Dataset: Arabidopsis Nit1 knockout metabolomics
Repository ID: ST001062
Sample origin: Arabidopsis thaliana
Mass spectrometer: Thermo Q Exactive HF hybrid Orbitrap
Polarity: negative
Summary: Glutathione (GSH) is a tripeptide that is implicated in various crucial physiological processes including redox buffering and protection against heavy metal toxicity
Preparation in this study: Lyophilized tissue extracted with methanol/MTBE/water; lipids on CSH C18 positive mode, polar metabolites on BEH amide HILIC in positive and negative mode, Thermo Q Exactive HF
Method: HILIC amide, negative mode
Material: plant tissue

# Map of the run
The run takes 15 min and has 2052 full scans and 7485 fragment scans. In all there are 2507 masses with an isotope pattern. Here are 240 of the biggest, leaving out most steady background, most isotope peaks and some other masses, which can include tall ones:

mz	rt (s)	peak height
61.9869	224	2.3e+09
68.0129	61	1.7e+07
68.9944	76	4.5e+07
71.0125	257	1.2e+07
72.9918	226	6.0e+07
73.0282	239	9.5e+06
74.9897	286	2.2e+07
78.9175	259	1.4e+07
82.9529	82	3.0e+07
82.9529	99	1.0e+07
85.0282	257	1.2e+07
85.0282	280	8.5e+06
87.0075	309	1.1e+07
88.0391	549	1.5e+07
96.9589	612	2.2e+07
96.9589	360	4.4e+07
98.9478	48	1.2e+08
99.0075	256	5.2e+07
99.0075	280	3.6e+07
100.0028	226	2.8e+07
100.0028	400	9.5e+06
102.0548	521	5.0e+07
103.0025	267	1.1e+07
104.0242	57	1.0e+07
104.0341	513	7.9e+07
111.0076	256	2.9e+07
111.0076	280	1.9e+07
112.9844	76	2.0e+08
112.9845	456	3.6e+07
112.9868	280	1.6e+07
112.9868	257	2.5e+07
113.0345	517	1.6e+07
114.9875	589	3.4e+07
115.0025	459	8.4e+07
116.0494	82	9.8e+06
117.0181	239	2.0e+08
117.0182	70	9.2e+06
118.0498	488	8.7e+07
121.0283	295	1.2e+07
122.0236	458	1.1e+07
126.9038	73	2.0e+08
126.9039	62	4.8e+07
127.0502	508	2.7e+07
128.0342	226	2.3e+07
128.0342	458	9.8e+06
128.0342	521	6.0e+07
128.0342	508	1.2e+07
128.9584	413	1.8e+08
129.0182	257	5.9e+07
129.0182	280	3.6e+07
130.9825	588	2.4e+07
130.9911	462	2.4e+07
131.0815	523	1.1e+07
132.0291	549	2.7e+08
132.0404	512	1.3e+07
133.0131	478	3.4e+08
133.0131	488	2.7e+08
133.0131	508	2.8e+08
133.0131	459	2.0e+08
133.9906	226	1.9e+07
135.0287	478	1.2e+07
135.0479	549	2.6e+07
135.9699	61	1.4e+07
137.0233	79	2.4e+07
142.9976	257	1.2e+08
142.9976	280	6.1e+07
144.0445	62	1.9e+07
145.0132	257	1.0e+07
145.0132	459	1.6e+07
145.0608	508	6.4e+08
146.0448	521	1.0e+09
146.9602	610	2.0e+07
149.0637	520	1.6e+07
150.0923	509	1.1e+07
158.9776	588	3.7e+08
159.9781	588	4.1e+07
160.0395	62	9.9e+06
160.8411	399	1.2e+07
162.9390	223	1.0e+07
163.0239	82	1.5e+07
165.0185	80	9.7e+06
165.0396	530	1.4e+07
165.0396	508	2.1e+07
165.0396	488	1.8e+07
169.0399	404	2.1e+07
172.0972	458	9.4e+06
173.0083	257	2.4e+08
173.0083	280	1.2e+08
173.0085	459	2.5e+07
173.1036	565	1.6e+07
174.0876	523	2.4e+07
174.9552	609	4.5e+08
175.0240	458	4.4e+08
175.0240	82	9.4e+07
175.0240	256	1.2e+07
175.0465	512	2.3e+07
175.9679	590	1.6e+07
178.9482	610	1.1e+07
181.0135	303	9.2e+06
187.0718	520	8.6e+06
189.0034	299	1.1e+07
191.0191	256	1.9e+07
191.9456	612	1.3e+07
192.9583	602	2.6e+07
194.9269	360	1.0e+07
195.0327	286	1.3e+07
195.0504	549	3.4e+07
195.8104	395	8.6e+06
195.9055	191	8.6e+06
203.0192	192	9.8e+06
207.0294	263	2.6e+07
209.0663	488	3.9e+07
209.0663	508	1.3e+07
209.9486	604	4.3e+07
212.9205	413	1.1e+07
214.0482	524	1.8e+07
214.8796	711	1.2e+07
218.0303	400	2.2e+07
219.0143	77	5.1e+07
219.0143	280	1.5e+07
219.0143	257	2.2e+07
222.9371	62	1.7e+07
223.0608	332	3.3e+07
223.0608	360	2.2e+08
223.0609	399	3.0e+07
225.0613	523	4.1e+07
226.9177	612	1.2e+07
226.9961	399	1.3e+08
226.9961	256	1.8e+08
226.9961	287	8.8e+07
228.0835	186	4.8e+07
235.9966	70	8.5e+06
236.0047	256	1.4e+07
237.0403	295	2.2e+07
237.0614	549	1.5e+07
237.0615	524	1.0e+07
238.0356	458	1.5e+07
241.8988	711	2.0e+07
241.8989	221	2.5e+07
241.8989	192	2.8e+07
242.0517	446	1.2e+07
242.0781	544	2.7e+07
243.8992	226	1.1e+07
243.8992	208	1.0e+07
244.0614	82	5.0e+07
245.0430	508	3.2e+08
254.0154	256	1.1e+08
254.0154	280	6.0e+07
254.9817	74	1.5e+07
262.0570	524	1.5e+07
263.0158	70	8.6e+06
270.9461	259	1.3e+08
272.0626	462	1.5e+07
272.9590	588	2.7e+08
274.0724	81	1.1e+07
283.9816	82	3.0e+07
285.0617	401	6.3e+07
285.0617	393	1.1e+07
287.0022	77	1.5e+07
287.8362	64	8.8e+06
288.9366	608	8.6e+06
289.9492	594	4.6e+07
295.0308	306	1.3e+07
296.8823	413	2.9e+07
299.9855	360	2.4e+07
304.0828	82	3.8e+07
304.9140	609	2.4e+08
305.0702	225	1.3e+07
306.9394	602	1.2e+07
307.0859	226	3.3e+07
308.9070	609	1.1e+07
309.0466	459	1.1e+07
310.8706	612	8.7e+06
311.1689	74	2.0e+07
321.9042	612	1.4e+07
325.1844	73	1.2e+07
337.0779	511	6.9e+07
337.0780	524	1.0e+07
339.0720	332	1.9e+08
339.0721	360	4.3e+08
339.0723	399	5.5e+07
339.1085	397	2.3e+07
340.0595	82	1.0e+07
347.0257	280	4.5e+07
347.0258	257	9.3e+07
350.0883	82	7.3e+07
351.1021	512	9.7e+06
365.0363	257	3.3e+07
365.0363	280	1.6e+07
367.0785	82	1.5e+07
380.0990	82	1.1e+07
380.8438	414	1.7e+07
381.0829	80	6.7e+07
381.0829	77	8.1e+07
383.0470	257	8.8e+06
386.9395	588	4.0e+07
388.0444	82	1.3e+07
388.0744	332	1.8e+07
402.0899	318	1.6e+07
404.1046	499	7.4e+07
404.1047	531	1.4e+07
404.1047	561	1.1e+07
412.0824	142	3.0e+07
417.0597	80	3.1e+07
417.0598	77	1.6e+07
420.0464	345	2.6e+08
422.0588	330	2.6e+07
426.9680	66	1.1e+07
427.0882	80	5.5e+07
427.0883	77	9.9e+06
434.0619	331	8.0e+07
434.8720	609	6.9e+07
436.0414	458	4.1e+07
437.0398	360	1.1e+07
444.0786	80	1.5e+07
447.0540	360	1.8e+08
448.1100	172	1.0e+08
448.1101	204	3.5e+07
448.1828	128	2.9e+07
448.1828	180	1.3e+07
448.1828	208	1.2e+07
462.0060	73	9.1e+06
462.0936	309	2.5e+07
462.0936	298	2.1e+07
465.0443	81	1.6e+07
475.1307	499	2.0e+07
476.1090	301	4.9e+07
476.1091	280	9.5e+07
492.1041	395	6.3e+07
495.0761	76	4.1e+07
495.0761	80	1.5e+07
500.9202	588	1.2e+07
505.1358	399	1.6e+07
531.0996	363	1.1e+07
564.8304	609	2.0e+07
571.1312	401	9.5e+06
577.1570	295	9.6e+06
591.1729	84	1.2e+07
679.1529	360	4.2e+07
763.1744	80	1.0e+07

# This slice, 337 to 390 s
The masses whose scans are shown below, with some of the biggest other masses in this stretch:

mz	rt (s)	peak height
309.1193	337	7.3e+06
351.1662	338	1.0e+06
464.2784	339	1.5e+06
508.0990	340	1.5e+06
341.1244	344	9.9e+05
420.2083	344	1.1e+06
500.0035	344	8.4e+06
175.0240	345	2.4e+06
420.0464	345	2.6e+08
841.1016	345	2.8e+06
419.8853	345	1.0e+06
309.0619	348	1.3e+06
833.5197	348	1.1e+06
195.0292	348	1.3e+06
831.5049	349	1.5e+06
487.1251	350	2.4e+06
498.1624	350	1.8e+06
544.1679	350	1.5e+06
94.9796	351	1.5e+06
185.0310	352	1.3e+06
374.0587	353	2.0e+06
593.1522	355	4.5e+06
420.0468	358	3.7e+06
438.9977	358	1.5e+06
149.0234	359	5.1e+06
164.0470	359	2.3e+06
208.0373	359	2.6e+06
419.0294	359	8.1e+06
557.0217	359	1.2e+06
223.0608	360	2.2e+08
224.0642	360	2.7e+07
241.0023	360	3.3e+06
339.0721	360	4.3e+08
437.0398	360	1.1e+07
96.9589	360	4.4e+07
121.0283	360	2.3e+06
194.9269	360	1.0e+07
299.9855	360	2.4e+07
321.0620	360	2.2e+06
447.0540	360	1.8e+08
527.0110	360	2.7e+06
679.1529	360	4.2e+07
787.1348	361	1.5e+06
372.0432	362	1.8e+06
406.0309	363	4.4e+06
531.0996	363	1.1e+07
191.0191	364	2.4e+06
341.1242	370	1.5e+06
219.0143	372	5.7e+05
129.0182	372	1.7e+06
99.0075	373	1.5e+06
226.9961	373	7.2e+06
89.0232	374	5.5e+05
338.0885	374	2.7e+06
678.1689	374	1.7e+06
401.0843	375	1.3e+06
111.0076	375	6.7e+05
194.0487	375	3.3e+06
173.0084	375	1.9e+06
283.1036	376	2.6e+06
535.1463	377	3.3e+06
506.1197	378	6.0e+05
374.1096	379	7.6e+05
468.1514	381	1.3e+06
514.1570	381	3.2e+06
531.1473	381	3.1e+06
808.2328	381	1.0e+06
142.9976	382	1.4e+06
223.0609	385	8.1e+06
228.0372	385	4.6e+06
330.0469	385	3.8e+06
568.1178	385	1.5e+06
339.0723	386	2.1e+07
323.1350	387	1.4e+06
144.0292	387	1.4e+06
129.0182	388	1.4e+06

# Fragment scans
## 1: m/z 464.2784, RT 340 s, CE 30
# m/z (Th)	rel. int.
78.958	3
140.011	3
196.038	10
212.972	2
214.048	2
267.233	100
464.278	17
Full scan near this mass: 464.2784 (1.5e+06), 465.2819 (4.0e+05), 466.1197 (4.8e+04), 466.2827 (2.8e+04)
LPE 17:1, C22H44NO7P, [M-H]- (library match). The chain is known only by its carbons and double bonds. Compound class: lysophosphatidylethanolamine.
Annotated peaks: 464.278: precursor; 140.011: C2H7NO4P-; 78.958: O3P-

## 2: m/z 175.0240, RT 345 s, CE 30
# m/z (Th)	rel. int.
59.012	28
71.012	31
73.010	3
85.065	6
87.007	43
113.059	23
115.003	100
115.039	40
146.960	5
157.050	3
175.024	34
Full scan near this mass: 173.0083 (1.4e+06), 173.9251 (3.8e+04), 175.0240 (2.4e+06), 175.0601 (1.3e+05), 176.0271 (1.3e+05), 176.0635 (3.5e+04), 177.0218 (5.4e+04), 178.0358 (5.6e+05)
The ion is C6H7O6-. (p = 1.00). Likely class: Dihydrofurans. Possibly formed in the source.
Annotated peaks: 175.024: precursor; 115.003: C4H3O4- (C2H4O2 lost); 87.007: C3H3O3- (C3H4O3 lost); 71.012: C3H3O2- (C3H4O4 lost); 59.012: C2H3O2- (C4H4O4 lost)

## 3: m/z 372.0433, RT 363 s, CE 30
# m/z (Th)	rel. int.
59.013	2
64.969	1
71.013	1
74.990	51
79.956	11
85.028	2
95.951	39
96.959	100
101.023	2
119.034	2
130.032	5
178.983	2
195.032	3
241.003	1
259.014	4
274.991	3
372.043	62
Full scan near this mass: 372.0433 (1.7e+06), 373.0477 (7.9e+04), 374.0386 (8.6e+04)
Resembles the [M-H]- spectrum of 2-Hydroxy-3-butenyl-glucosinolate (C=CC(O)CC(=NOS(=O)(=O)O)SC1OC(CO)C(O)C(O)C1O, m/z 388.0378); the precursor differs by -O. Likely C11H19NO9S2, observed as [M-H]-. The link is tentative.
Annotated peaks: 372.043: precursor; 195.032: C6H11O5S- (C5H7NO4S lost); 130.032: C5H8NOS-; 119.034: C4H7O4-; 101.023: C4H5O3-; 96.959: HO4S-; 85.028: C4H5O2-; 74.990: C2H3OS-

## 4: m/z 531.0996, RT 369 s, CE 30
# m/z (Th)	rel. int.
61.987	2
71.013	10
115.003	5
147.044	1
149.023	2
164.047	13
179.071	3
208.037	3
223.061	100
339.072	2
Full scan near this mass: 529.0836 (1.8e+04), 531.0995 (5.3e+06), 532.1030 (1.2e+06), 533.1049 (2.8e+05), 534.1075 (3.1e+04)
Low-mass fragments fit 115.003 C4H3O4-, 71.013 C3H3O2-.

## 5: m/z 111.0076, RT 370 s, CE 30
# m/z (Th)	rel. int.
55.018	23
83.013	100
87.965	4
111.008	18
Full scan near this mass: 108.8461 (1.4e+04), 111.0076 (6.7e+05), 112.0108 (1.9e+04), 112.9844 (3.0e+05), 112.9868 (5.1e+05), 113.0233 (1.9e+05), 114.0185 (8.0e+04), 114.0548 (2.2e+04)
Ion C5H3O3-, likely [M-H]- of C5H4O3; structure open. (p = 0.86).
Annotated peaks: 111.008: precursor; 83.013: C4H3O2- (CO lost); 55.018: C3H3O- (C2O2 lost)

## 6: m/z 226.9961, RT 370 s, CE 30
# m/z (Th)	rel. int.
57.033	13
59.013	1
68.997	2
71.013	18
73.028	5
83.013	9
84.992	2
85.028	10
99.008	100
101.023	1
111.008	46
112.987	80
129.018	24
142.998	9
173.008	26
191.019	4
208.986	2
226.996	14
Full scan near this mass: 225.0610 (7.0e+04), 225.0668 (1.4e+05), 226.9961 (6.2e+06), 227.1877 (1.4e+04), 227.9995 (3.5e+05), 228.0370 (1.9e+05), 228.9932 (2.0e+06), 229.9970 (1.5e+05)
Ion C6H8ClO7-, likely [M-H]- of C6H9ClO7; structure open. (p = 0.81).
Annotated peaks: 226.996: precursor; 191.019: C6H7O7- (HCl lost); 173.008: C6H5O6-; 142.998: C5H3O5-; 129.018: C5H5O4- (CH3ClO3 lost); 112.987: C4HO4-; 111.008: C5H3O3-; 99.008: C4H3O3- (C2H5ClO4 lost); 85.028: C4H5O2- (C2H3ClO5 lost); 83.013: C4H3O2- (C2H5ClO5 lost); 73.028: C3H5O2- (C3H3ClO5 lost); 71.013: C3H3O2- (C3H5ClO5 lost); 57.033: C3H5O- (C3H3ClO6 lost)
Ranked candidates: 0.08 O=C1OC(C(O)CO)C2(O)OC12O as [M+Cl]-; 0.07 5-[(1S)-1,2-dihydroxyethyl]-4-hydroperoxyoxolane-2,3-dione, O=C1OC(C(O)CO)C(OO)C1=O as [M+Cl]-; 0.06 5-[(1S)-1,2-dihydroxyethyl]-3,3-dihydroxyoxolane-2,4-dione, O=C1OC(C(O)CO)C(=O)C1(O)O as [M+Cl]-; 0.04 O=C(O)C(O)C(O)C(Cl)C(O)C(=O)O as [M-H]- (in silico); 0.75 other

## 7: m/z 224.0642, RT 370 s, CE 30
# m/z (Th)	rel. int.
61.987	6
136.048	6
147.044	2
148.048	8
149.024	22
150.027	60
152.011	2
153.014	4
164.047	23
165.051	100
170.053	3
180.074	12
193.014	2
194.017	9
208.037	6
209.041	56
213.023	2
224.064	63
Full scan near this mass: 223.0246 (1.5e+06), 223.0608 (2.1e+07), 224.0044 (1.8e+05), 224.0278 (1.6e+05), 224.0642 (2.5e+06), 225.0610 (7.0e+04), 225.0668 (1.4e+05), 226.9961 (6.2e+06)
The ion is C11H11O5-. What was isolated is the M+1 isotope of that ion.

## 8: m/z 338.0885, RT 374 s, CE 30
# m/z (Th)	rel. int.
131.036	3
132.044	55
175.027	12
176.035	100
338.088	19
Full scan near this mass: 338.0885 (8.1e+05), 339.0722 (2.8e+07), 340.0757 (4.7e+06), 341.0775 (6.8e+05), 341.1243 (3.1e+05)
Ion C15H16NO8-, likely [M-H]- of C15H17NO8; structure open. (p = 1.00).
Annotated peaks: 338.088: precursor; 176.035: C9H6NO3- (C6H10O5 lost); 175.027: C9H5NO3-•; 132.044: C8H6NO-

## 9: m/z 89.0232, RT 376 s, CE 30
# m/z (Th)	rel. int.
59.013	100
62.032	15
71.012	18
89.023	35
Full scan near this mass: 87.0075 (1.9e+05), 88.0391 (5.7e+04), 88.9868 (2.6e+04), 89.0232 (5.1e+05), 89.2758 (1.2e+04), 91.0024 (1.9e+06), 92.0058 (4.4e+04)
Ion C3H5O3-, likely [M-H]- of C3H6O3; structure open. (p = 0.90).
Annotated peaks: 89.023: precursor; 71.012: C3H3O2- (H2O lost); 59.013: C2H3O2- (CH2O lost)
Ranked candidates for C3H6O3 [M-H]-: 0.07 Dihydroxyacetone, O=C(CO)CO; 0.05 3-hydroxypropionic acid, O=C(O)CCO; 0.88 other

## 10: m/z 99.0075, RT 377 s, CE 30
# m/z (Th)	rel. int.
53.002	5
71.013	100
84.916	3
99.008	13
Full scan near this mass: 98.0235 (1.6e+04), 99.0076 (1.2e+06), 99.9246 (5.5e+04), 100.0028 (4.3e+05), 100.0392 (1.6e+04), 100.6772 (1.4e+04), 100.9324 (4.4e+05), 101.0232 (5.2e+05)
The ion is C4H3O3-. (p = 0.90).
Annotated peaks: 99.008: precursor; 71.013: C3H3O2- (CO lost); 53.002: C3HO- (CH2O2 lost)

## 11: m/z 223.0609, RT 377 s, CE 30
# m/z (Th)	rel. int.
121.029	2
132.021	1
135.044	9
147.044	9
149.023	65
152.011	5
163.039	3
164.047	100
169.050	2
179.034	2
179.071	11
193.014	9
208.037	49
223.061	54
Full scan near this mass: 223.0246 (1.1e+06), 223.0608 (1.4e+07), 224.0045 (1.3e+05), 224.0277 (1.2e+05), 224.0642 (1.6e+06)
Putatively Sinapic acid (C11H12O5, [M-H]-): COc1cc(C=CC(=O)O)cc(OC)c1O. Class: Phenylpropanoids and polyketides > Cinnamic acids and derivatives.
Annotated peaks: 223.061: precursor; 193.014: C9H5O5- (C2H6 lost); 179.071: C10H11O3- (CO2 lost); 169.050: C8H9O4- (C3H2O lost); 164.047: C9H8O3-•; 163.039: C9H7O3- coumarate; 149.023: C8H5O3- (C3H6O2 lost); 135.044: C8H7O2- (C3H4O3 lost)

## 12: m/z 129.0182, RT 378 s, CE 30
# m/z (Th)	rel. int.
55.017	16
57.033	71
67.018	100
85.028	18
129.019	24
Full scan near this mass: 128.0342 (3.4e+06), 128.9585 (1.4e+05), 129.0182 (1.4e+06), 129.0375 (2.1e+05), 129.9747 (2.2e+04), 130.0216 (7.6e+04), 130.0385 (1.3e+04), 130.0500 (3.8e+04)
The ion is C5H5O4-. (p = 1.00).
Annotated peaks: 129.019: precursor; 85.028: C4H5O2- (CO2 lost); 67.018: C4H3O- (CH2O3 lost); 57.033: C3H5O- (C2O3 lost)

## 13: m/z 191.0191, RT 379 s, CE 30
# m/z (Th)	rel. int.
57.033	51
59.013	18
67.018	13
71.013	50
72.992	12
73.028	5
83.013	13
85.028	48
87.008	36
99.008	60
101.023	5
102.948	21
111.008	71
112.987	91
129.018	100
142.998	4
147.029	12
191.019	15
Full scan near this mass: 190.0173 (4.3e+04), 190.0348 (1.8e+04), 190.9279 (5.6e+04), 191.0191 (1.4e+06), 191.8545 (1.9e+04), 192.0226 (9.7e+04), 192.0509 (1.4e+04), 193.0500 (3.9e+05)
The ion is C6H7O7-. (p = 1.00).
Annotated peaks: 191.019: precursor; 147.029: C5H7O5- (CO2 lost); 129.018: C5H5O4- (CH2O3 lost); 112.987: C4HO4- (C2H6O3 lost); 111.008: C5H3O3- (CH4O4 lost); 101.023: C4H5O3- (C2H2O4 lost); 99.008: C4H3O3- (C2H4O4 lost); 87.008: C3H3O3- (C3H4O4 lost); 85.028: C4H5O2- (C2H2O5 lost); 83.013: C4H3O2- (C2H4O5 lost); 73.028: C3H5O2- (C3H2O5 lost); 72.992: C2HO3- (C4H6O4 lost); 71.013: C3H3O2- (C3H4O5 lost); 67.018: C4H3O- (C2H4O6 lost); 59.013: C2H3O2- (C4H4O5 lost); 57.033: C3H5O- (C3H2O6 lost)

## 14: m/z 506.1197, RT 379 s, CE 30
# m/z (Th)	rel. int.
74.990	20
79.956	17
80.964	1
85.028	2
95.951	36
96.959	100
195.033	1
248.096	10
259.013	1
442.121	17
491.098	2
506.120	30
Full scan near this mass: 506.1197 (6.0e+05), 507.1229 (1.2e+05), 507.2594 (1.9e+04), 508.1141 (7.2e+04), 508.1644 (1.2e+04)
Likely 9-Methylsulfinylnonyl glucosinolate, C[S+]([O-])CCCCCCCCCC(=NOS(=O)(=O)O)SC1OC(CO)C(O)C(O)C1O (C17H33NO10S3, [M-H]-). (p = 0.72). Likely class: Organooxygen compounds.
Annotated peaks: 506.120: precursor; 96.959: HO4S- hydrogen sulfate; 74.990: C2H3OS-
Ranked candidates for C17H33NO10S3 [M-H]-: 0.72 9-Methylsulfinylnonyl glucosinolate, C[S+]([O-])CCCCCCCCCC(=NOS(=O)(=O)O)SC1OC(CO)C(O)C(O)C1O; 0.28 other

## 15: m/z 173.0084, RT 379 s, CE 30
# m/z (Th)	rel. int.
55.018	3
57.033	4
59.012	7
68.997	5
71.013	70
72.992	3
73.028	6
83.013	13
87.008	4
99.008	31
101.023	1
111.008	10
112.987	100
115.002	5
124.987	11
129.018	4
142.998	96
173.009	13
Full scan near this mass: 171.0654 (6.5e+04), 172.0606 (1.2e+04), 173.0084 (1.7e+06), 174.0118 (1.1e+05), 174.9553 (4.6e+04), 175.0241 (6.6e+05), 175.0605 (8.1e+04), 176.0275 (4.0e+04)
[M-H]-, C6H6O6, O=C1OC(C(O)CO)C(=O)C1=O, Dehydroascorbic acid [level 2] A positional isomer or stereoisomer could give the same spectrum. Belongs to Organoheterocyclic compounds / Lactones.
Annotated peaks: 173.009: precursor; 142.998: C5H3O5- (CH2O lost); 129.018: C5H5O4- (CO2 lost); 115.002: C4H3O4- (C2H2O2 lost); 112.987: C4HO4- from *C1OC(=O)C(=O)C1=O; 111.008: C5H3O3- (CH2O3 lost); 99.008: C4H3O3- (C2H2O3 lost); 87.008: C3H3O3- (C3H2O3 lost); 83.013: C4H3O2- (C2H2O4 lost); 73.028: C3H5O2- (C3O4 lost); 72.992: C2HO3- (C4H4O3 lost); 71.013: C3H3O2- (C3H2O4 lost); 68.997: C3HO2- (C3H4O4 lost); 59.012: C2H3O2- acetate or sugar cross-ring ion; 57.033: C3H5O- (C3O5 lost); 55.018: C3H3O- (C3H2O5 lost)

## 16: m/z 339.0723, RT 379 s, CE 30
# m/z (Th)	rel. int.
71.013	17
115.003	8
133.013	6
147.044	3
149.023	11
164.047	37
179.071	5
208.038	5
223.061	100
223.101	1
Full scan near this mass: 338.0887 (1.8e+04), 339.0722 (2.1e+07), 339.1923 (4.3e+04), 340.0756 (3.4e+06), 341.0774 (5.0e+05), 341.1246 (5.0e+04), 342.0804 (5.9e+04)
[M-H]-, C15H16O9, COc1cc(C=CC(=O)OC(CC(=O)O)C(=O)O)cc(OC)c1O, Sinapoyl malate [level 2]. Compound class: Phenylpropanoids and polyketides / Cinnamic acids and derivatives.
Annotated peaks: 179.071: C10H11O3- from *C=Cc1cc(OC)c(O)c(OC)c1; 164.047: C9H8O3-•; 149.023: C8H5O3- (C7H10O6 lost); 147.044: C9H7O2- (C6H8O7 lost); 133.013: C4H5O5- from *OC(CC(=O)O)C(=O)O; 115.003: C4H3O4- from *C(CC(=O)O)C(=O)O; 71.013: C3H3O2-

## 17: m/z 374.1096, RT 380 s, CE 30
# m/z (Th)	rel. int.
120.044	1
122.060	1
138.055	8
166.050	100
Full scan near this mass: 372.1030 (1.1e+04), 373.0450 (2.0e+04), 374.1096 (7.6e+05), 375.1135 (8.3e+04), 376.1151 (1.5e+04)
The ion is C15H20NO10-. (p = 0.99).
Annotated peaks: 166.050: C8H8NO3-; 138.055: C7H8NO2-

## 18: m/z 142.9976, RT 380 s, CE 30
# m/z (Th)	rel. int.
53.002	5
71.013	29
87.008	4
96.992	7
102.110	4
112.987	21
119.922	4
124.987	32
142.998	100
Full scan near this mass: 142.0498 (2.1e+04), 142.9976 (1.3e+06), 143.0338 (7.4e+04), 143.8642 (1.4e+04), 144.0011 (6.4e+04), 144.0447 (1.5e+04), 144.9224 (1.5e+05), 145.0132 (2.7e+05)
The ion is C5H3O5-. (p = 1.00).
Annotated peaks: 142.998: precursor; 112.987: C4HO4- (CH2O lost); 96.992: C4HO3- (CH2O2 lost); 87.008: C3H3O3- (C2O2 lost); 71.013: C3H3O2- (C2O3 lost); 53.002: C3HO- (C2H2O4 lost)

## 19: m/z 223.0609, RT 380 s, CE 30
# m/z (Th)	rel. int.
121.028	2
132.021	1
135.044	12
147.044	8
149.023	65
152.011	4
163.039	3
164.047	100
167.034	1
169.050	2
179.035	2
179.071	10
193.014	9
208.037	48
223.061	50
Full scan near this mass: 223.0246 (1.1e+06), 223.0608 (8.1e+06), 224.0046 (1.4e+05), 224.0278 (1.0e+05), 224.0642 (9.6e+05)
Neutral formula C11H12O5 ([M-H]-); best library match Sinapic acid, SMILES COc1cc(C=CC(=O)O)cc(OC)c1O. Belongs to Cinnamic acids and derivatives.
Annotated peaks: 223.061: precursor; 193.014: C9H5O5- (C2H6 lost); 179.071: C10H11O3- (CO2 lost); 169.050: C8H9O4- (C3H2O lost); 164.047: C9H8O3-•; 163.039: C9H7O3- coumarate; 149.023: C8H5O3- (C3H6O2 lost); 135.044: C8H7O2- (C3H4O3 lost)

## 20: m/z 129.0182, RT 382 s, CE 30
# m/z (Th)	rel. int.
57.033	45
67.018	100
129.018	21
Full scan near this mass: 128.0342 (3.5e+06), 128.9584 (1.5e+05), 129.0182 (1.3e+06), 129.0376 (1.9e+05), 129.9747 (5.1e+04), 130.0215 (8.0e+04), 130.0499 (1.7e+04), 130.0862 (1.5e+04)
The ion is C5H5O4-. (p = 1.00).
Annotated peaks: 129.018: precursor; 67.018: C4H3O- (CH2O3 lost); 57.033: C3H5O- (C2O3 lost)

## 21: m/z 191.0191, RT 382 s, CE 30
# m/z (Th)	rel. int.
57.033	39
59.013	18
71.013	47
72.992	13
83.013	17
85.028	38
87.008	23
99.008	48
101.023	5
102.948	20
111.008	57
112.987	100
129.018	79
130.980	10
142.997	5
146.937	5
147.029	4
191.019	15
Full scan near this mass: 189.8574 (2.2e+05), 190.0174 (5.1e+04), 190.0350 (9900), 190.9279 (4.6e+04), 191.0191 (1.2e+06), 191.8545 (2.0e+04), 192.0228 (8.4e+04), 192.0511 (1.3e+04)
The ion is C6H7O7-. (p = 1.00).
Annotated peaks: 191.019: precursor; 147.029: C5H7O5- (CO2 lost); 142.997: C5H3O5- (CH4O2 lost); 129.018: C5H5O4- (CH2O3 lost); 112.987: C4HO4- (C2H6O3 lost); 111.008: C5H3O3- (CH4O4 lost); 101.023: C4H5O3- (C2H2O4 lost); 99.008: C4H3O3- (C2H4O4 lost); 87.008: C3H3O3- (C3H4O4 lost); 85.028: C4H5O2- (C2H2O5 lost); 83.013: C4H3O2- (C2H4O5 lost); 72.992: C2HO3- (C4H6O4 lost); 71.013: C3H3O2- (C3H4O5 lost); 59.013: C2H3O2- (C4H4O5 lost); 57.033: C3H5O- (C3H2O6 lost)

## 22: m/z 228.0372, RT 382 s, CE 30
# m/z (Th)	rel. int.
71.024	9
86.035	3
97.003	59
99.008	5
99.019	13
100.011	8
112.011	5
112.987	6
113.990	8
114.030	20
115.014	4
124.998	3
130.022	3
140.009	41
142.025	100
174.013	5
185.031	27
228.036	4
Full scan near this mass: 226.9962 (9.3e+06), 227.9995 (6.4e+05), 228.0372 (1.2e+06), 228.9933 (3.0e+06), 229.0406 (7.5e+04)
Ion formula probably C6H6N5O5-. (p = 0.71).
Annotated peaks: 228.036: precursor; 185.031: C5H5N4O4- (HNCO lost); 142.025: C4H4N3O3- (C2H2N2O2 lost); 140.009: C4H2N3O3- (C2H4N2O2 lost); 114.030: C3H4N3O2- (C3H2N2O3 lost); 99.019: C3H3N2O2- (C3H3N3O3 lost); 97.003: C3HN2O2- (C3H5N3O3 lost); 71.024: C2H3N2O- (C4H3N3O4 lost)

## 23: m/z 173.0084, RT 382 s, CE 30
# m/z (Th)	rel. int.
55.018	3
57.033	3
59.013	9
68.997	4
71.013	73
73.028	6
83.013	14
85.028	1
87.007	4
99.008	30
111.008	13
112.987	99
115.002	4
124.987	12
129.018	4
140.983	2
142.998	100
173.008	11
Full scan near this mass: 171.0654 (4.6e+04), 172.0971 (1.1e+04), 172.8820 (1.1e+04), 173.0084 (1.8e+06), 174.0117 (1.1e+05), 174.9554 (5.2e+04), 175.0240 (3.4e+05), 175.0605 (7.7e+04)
Neutral formula C6H6O6 ([M-H]-); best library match Dehydroascorbic acid, SMILES O=C1OC(C(O)CO)C(=O)C1=O. (Organoheterocyclic compounds / Lactones).
Annotated peaks: 173.008: precursor; 142.998: C5H3O5- (CH2O lost); 129.018: C5H5O4- (CO2 lost); 115.002: C4H3O4- (C2H2O2 lost); 112.987: C4HO4- from *C1OC(=O)C(=O)C1=O; 111.008: C5H3O3- (CH2O3 lost); 99.008: C4H3O3- (C2H2O3 lost); 87.007: C3H3O3- (C3H2O3 lost); 85.028: C4H5O2- (C2O4 lost); 83.013: C4H3O2- (C2H2O4 lost); 73.028: C3H5O2- (C3O4 lost); 71.013: C3H3O2- (C3H2O4 lost); 68.997: C3HO2- (C3H4O4 lost); 59.013: C2H3O2- acetate or sugar cross-ring ion; 57.033: C3H5O- (C3O5 lost); 55.018: C3H3O- (C3H2O5 lost)

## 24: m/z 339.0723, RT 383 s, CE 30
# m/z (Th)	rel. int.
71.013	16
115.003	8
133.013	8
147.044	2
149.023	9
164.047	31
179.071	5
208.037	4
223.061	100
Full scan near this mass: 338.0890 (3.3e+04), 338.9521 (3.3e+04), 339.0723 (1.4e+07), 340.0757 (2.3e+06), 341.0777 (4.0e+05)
Neutral formula C15H16O9 ([M-H]-); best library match Sinapoyl malate, SMILES COc1cc(C=CC(=O)OC(CC(=O)O)C(=O)O)cc(OC)c1O. Belongs to Phenylpropanoids and polyketides / Cinnamic acids and derivatives.
Annotated peaks: 179.071: C10H11O3- from *C=Cc1cc(OC)c(O)c(OC)c1; 164.047: C9H8O3-•; 149.023: C8H5O3- (C7H10O6 lost); 147.044: C9H7O2- (C6H8O7 lost); 133.013: C4H5O5- from *OC(CC(=O)O)C(=O)O; 115.003: C4H3O4- from *C(CC(=O)O)C(=O)O; 71.013: C3H3O2-

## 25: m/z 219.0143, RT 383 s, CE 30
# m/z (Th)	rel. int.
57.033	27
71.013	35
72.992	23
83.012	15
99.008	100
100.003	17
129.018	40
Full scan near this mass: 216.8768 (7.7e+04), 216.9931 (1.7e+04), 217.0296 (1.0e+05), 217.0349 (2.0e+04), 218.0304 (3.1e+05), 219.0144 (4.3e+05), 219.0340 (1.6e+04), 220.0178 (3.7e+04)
The ion is C7H7O8-. (p = 0.99).
Annotated peaks: 129.018: C5H5O4- (C2H2O4 lost); 99.008: C4H3O3- (C3H4O5 lost); 83.012: C4H3O2- (C3H4O6 lost); 72.992: C2HO3- (C5H6O5 lost); 71.013: C3H3O2- (C4H4O6 lost); 57.033: C3H5O- (C4H2O7 lost)

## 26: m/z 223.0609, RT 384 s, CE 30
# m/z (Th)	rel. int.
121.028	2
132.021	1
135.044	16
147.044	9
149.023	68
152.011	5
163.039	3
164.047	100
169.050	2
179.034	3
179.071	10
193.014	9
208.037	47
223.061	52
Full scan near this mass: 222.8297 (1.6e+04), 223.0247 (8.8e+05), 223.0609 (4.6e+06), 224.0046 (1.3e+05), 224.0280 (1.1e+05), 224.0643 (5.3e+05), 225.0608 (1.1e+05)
[M-H]- of Sinapic acid (C11H12O5); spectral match. COc1cc(C=CC(=O)O)cc(OC)c1O. Class: Phenylpropanoids and polyketides / Cinnamic acids and derivatives.
Annotated peaks: 223.061: precursor; 193.014: C9H5O5- (C2H6 lost); 179.071: C10H11O3- (CO2 lost); 169.050: C8H9O4- (C3H2O lost); 164.047: C9H8O3-•; 163.039: C9H7O3- coumarate; 149.023: C8H5O3- (C3H6O2 lost); 135.044: C8H7O2- (C3H4O3 lost)

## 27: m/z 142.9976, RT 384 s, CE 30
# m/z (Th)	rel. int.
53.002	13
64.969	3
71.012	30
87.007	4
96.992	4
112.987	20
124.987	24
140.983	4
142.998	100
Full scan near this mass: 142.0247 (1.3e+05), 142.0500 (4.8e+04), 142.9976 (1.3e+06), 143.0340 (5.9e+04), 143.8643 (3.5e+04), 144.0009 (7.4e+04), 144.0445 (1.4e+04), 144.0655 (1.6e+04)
The ion is C5H3O5-. (p = 1.00).
Annotated peaks: 142.998: precursor; 112.987: C4HO4- (CH2O lost); 96.992: C4HO3- (CH2O2 lost); 87.007: C3H3O3- (C2O2 lost); 71.012: C3H3O2- (C2O3 lost); 53.002: C3HO- (C2H2O4 lost)

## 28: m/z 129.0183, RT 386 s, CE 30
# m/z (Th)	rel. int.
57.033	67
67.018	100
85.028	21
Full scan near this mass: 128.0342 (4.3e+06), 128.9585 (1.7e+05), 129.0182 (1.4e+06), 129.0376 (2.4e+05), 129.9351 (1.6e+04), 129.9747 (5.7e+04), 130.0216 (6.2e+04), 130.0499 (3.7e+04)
The ion is C5H5O4-. (p = 1.00).
Annotated peaks: 85.028: C4H5O2- (CO2 lost); 67.018: C4H3O- (CH2O3 lost); 57.033: C3H5O- (C2O3 lost)

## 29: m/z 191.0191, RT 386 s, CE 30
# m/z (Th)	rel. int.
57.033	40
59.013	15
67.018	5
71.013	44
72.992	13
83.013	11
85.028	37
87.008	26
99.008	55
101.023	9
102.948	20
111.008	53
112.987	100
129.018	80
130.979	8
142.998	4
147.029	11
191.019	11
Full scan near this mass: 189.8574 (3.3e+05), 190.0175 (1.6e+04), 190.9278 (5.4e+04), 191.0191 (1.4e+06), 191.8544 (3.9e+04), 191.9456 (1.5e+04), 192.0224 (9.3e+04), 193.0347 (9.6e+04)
The ion is C6H7O7-. (p = 1.00).
Annotated peaks: 191.019: precursor; 147.029: C5H7O5- (CO2 lost); 142.998: C5H3O5- (CH4O2 lost); 129.018: C5H5O4- (CH2O3 lost); 112.987: C4HO4- (C2H6O3 lost); 111.008: C5H3O3- (CH4O4 lost); 101.023: C4H5O3- (C2H2O4 lost); 99.008: C4H3O3- (C2H4O4 lost); 87.008: C3H3O3- (C3H4O4 lost); 85.028: C4H5O2- (C2H2O5 lost); 83.013: C4H3O2- (C2H4O5 lost); 72.992: C2HO3- (C4H6O4 lost); 71.013: C3H3O2- (C3H4O5 lost); 67.018: C4H3O- (C2H4O6 lost); 59.013: C2H3O2- (C4H4O5 lost); 57.033: C3H5O- (C3H2O6 lost)

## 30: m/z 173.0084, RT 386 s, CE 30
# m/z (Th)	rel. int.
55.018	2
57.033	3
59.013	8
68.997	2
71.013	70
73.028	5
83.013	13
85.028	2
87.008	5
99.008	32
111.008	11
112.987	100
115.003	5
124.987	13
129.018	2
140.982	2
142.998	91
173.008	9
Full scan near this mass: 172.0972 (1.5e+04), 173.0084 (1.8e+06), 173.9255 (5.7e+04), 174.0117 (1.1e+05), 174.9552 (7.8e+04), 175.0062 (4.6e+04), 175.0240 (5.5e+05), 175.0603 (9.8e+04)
Dehydroascorbic acid, C6H6O6, [M-H]-, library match (level 2). SMILES OC(CO)C1OC(=O)C(=O)C1=O No standard was run, so an isomer is possible. (Lactones).
Annotated peaks: 173.008: precursor; 142.998: C5H3O5- (CH2O lost); 129.018: C5H5O4- (CO2 lost); 115.003: C4H3O4- (C2H2O2 lost); 112.987: C4HO4- from *C1OC(=O)C(=O)C1=O; 111.008: C5H3O3- (CH2O3 lost); 99.008: C4H3O3- (C2H2O3 lost); 87.008: C3H3O3- (C3H2O3 lost); 85.028: C4H5O2- (C2O4 lost); 83.013: C4H3O2- (C2H2O4 lost); 73.028: C3H5O2- (C3O4 lost); 71.013: C3H3O2- (C3H2O4 lost); 68.997: C3HO2- (C3H4O4 lost); 59.013: C2H3O2- acetate or sugar cross-ring ion; 57.033: C3H5O- (C3O5 lost); 55.018: C3H3O- (C3H2O5 lost)

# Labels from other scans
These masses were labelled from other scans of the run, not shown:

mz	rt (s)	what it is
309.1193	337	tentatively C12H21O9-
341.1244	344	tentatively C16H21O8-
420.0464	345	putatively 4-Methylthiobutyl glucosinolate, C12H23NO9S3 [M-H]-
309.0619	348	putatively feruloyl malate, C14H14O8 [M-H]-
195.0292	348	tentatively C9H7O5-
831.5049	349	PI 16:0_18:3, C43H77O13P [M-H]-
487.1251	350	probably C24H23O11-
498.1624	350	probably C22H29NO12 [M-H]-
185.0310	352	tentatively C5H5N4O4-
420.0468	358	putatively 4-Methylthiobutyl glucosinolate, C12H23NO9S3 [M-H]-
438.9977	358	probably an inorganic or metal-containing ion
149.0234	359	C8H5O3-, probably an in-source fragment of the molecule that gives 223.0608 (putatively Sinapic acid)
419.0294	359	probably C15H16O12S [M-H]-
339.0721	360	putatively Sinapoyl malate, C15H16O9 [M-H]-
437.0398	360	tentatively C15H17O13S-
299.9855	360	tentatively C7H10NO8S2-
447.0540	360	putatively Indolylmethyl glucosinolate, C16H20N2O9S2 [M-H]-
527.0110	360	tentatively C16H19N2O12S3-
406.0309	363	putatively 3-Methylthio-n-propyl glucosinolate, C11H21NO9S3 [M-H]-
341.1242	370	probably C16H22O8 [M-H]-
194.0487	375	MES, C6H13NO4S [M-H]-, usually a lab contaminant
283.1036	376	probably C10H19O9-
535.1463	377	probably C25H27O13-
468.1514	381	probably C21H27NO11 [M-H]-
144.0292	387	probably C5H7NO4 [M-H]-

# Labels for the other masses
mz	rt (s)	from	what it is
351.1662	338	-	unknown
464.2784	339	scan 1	putatively LPE 17:1, C22H44NO7P [M-H]-, often an added standard
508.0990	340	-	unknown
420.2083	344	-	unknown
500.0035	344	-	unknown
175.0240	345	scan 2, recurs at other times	C6H7O6- (perhaps background, or a peak's tail)
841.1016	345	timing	probably [2M-H]- of the molecule that gives 420.0464 (putatively 4-Methylthiobutyl glucosinolate)
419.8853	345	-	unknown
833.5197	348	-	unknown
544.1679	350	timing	probably [M+HCOO]- of the molecule that gives 498.1624 (C22H29NO12)
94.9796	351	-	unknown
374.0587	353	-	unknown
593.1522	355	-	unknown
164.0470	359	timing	probably an in-source fragment of the molecule that gives 223.0608 (putatively Sinapic acid)
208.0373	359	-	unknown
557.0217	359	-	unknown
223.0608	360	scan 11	putatively Sinapic acid, C11H12O5 [M-H]-
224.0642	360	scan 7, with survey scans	probably an isotope peak of 223.0608
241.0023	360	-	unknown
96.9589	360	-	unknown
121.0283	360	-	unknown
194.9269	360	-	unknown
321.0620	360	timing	probably [M-H-H2O]- of the molecule that gives 339.0721 (putatively Sinapoyl malate)
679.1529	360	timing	probably [2M-H]- of the molecule that gives 339.0721 (putatively Sinapoyl malate)
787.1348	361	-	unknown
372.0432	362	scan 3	probably C11H19NO9S2 [M-H]-
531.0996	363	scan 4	unknown
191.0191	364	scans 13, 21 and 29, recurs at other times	C6H7O7- (perhaps background, or a peak's tail)
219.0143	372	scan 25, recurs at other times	C7H7O8- (perhaps background, or a peak's tail)
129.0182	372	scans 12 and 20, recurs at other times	C5H5O4- (perhaps background, or a peak's tail)
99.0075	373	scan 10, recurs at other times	C4H3O3- (perhaps background, or a peak's tail)
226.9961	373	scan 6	probably C6H9ClO7 [M-H]-
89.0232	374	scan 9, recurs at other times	probably C3H6O3 [M-H]- (perhaps background, or a peak's tail)
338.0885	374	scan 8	probably C15H17NO8 [M-H]-
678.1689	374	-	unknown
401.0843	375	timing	probably [M+NO3]- of the molecule that gives 338.0885 (C15H17NO8)
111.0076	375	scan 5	probably C5H4O3 [M-H]-
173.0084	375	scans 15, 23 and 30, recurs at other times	putatively Dehydroascorbic acid, C6H6O6 [M-H]- (perhaps background, or a peak's tail)
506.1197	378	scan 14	likely 9-Methylsulfinylnonyl glucosinolate, C17H33NO10S3 [M-H]-
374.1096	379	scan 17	C15H20NO10-
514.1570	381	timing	probably [M+HCOO]- of the molecule that gives 468.1514 (C21H27NO11)
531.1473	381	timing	probably [M+NO3]- of the molecule that gives 468.1514 (C21H27NO11)
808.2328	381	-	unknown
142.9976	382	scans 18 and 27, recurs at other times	C5H3O5- (perhaps background, or a peak's tail)
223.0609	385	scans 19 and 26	putatively Sinapic acid, C11H12O5 [M-H]-
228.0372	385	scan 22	tentatively C6H6N5O5-
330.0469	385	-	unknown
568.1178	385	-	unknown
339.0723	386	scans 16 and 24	putatively Sinapoyl malate, C15H16O9 [M-H]-
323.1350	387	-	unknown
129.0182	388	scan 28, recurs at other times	C5H5O4- (perhaps background, or a peak's tail)

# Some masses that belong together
- At 345 s, 2 masses probably come from one molecule, putatively 4-Methylthiobutyl glucosinolate (C12H23NO9S3): 420.0464 [M-H]- and 841.1016 [2M-H]-.
- At 350 s, 2 masses probably come from one molecule, C22H29NO12: 498.1624 [M-H]- and 544.1679 [M+HCOO]-.
- At 360 s, 3 masses probably come from one molecule, putatively Sinapic acid (C11H12O5): 223.0608 [M-H]-, 149.0234 fragment and 164.0470 fragment.
- At 360 s, 3 masses probably come from one molecule, putatively Sinapoyl malate (C15H16O9): 339.0721 [M-H]-, 321.0620 [M-H-H2O]- and 679.1529 [2M-H]-.
- At 374 s, 2 masses probably come from one molecule, C15H17NO8: 338.0885 [M-H]- and 401.0843 [M+NO3]-.
- At 381 s, 3 masses probably come from one molecule, C21H27NO11: 468.1514 [M-H]-, 514.1570 [M+HCOO]- and 531.1473 [M+NO3]-.